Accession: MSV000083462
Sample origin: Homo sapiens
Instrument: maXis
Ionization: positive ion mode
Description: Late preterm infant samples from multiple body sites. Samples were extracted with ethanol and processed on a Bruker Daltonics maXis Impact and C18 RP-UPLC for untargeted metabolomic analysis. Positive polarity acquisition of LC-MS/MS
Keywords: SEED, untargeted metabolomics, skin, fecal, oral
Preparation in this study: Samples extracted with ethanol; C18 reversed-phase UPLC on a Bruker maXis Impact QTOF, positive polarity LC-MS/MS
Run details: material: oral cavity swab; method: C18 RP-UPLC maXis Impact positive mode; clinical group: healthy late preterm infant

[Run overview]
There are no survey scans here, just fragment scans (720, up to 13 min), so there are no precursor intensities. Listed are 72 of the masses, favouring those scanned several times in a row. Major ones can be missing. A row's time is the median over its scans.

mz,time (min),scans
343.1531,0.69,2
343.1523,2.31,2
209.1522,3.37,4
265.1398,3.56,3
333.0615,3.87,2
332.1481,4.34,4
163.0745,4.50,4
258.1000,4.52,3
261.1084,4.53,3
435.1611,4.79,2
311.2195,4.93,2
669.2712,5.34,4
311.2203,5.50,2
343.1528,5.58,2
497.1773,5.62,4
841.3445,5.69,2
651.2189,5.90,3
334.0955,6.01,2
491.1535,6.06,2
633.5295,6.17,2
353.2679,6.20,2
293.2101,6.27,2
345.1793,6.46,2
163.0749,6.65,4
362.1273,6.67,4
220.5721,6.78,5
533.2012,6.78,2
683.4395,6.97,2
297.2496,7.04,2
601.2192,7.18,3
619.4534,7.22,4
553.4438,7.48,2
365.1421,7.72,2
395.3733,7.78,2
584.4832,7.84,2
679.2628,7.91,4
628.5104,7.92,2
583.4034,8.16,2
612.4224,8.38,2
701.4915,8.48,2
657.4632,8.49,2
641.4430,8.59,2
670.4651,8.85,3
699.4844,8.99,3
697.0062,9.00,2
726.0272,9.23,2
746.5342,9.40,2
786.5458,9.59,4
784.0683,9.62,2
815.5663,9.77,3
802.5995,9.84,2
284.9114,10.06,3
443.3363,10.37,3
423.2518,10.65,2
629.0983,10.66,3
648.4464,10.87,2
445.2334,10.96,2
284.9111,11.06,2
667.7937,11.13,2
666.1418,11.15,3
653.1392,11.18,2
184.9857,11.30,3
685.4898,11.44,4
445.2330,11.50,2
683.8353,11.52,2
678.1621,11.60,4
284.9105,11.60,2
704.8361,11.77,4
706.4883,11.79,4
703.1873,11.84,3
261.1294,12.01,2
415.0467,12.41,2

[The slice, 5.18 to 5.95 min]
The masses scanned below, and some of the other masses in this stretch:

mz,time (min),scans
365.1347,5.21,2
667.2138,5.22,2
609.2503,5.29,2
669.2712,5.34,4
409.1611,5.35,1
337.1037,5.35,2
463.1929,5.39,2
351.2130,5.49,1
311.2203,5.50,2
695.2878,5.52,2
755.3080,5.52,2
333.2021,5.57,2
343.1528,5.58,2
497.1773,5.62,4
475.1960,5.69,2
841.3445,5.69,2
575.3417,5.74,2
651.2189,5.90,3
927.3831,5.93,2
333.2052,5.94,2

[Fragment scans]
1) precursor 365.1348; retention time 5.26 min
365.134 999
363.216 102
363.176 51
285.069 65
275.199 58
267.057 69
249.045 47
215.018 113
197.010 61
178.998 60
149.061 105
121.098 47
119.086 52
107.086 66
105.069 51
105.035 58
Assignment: Ion formula probably C20H22NaO5+. A better scan would help confirm this.

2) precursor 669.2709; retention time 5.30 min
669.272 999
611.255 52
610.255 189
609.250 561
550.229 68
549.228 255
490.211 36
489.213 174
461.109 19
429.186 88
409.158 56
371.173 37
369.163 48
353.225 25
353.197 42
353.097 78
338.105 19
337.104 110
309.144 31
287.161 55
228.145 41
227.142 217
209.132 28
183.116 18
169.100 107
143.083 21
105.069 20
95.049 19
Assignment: Ion formula probably C30H46NaO15+. A better scan would help confirm this. Estimated probability 0.73.
Peak assignments: m/z 209.132 C16H17+; m/z 353.197 C19H29O6+; m/z 369.163 C20H26NaO5+; m/z 371.173 C18H27O8+; m/z 409.158 C13H29O14+; m/z 429.186 C22H30NaO7+; m/z 609.250 C28H42NaO13+ (loss of C2H4O2); m/z 669.272 C30H46NaO15+ precursor

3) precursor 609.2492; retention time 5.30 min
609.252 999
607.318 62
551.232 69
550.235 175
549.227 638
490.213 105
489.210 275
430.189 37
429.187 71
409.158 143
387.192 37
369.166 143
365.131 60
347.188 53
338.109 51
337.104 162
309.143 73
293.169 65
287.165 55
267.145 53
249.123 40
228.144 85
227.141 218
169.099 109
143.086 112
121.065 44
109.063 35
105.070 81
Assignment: Likely formula C28H42O13 ([M+Na]+, ion C28H42NaO13+). Estimated probability 0.94.
Peak assignments: m/z 105.070 C8H9+; m/z 121.065 C8H9O+; m/z 143.086 C11H11+; m/z 249.123 C16H18NaO+; m/z 267.145 C11H23O7+; m/z 287.165 C18H23O3+; m/z 293.169 C15H26NaO4+; m/z 309.143 C18H22NaO3+; m/z 365.131 C11H25O13+; m/z 369.166 C20H26NaO5+; m/z 387.192 C26H27O3+; m/z 429.187 C22H30NaO7+; m/z 549.227 C26H38NaO11+ (loss of C2H4O2); m/z 609.252 C28H42NaO13+ precursor

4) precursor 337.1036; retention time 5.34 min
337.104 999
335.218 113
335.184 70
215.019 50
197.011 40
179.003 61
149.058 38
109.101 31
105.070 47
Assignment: Ion formula probably C18H18NaO5+. A better scan would help confirm this.

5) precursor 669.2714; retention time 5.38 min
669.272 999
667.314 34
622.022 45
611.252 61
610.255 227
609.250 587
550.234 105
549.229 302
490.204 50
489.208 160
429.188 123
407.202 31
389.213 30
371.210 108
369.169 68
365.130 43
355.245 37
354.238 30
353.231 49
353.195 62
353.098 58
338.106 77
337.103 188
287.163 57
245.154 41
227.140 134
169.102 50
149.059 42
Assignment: Likely formula C30H46O15 ([M+Na]+, ion C30H46NaO15+). A better scan would help confirm this. Estimated probability 0.71.
Peak assignments: m/z 149.059 C9H9O2+; m/z 169.102 C13H13+; m/z 245.154 C16H21O2+; m/z 369.169 C20H26NaO5+; m/z 429.188 C22H30NaO7+; m/z 489.208 C24H34NaO9+; m/z 609.250 C28H42NaO13+ (loss of C2H4O2); m/z 669.272 C30H46NaO15+ precursor

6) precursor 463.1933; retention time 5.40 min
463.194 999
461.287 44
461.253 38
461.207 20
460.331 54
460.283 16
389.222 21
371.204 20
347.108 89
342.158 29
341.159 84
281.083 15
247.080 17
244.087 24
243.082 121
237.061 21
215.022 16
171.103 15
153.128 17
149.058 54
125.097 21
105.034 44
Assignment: Ion formula probably C22H32NaO9+. A better scan would help confirm this. Estimated probability 0.79.
Peak assignments: m/z 105.034 C7H5O+; m/z 125.097 C8H13O+; m/z 153.128 C10H17O+; m/z 237.061 C8H13O8+; m/z 347.108 C16H20NaO7+; m/z 463.194 C22H32NaO9+ precursor

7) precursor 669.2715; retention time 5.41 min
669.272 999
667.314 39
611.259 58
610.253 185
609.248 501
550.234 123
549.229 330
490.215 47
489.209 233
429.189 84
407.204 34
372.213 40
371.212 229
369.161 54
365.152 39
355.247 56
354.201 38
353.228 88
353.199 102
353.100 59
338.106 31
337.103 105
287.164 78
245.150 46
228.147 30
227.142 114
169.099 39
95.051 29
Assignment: Likely formula C30H46O15 ([M+Na]+, ion C30H46NaO15+). Estimated probability 0.75.
Peak assignments: m/z 369.161 C20H26NaO5+; m/z 429.189 C22H30NaO7+; m/z 489.209 C24H34NaO9+; m/z 609.248 C28H42NaO13+ (loss of C2H4O2); m/z 669.272 C30H46NaO15+ precursor

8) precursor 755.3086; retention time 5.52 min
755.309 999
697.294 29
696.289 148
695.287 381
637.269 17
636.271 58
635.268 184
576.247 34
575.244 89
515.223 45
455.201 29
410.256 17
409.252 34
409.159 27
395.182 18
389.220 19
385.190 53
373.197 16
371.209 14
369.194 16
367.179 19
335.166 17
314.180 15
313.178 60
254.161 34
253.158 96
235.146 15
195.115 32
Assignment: Ion formula probably C34H52NaO17+. Estimated probability 0.67.
Peak assignments: m/z 455.201 C24H32NaO7+; m/z 515.223 C26H36NaO9+; m/z 575.244 C28H40NaO11+; m/z 755.309 C34H52NaO17+ precursor

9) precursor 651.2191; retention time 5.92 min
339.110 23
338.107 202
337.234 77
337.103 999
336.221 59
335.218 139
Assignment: Ion formula C36H36NaO10+; adduct and structure open. Estimated probability 0.98.

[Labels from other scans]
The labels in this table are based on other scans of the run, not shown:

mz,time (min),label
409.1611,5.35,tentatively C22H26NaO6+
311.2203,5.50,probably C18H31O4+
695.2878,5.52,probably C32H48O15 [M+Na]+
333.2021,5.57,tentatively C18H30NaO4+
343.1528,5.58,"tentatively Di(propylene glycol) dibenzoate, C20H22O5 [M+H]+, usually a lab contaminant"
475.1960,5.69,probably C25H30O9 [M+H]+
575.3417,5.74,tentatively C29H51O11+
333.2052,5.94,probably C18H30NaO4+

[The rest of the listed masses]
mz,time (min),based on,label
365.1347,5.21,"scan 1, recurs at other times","tentatively C20H22NaO5+ (perhaps background, or a peak's tail)"
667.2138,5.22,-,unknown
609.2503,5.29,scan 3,probably C28H42O13 [M+Na]+
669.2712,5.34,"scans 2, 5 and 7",probably C30H46O15 [M+Na]+
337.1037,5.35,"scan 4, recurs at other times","tentatively C18H18NaO5+ (perhaps background, or a peak's tail)"
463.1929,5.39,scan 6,tentatively C22H32NaO9+
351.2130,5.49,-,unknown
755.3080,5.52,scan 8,tentatively C34H52NaO17+
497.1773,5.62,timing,probably [M+Na]+ of the molecule that gives 475.1960 (C25H30O9)
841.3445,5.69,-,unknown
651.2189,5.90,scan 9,C36H36NaO10+
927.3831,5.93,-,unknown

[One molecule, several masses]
- At 5.69 min, 2 masses probably come from one molecule, C25H30O9: 475.1960 [M+H]+ and 497.1773 [M+Na]+.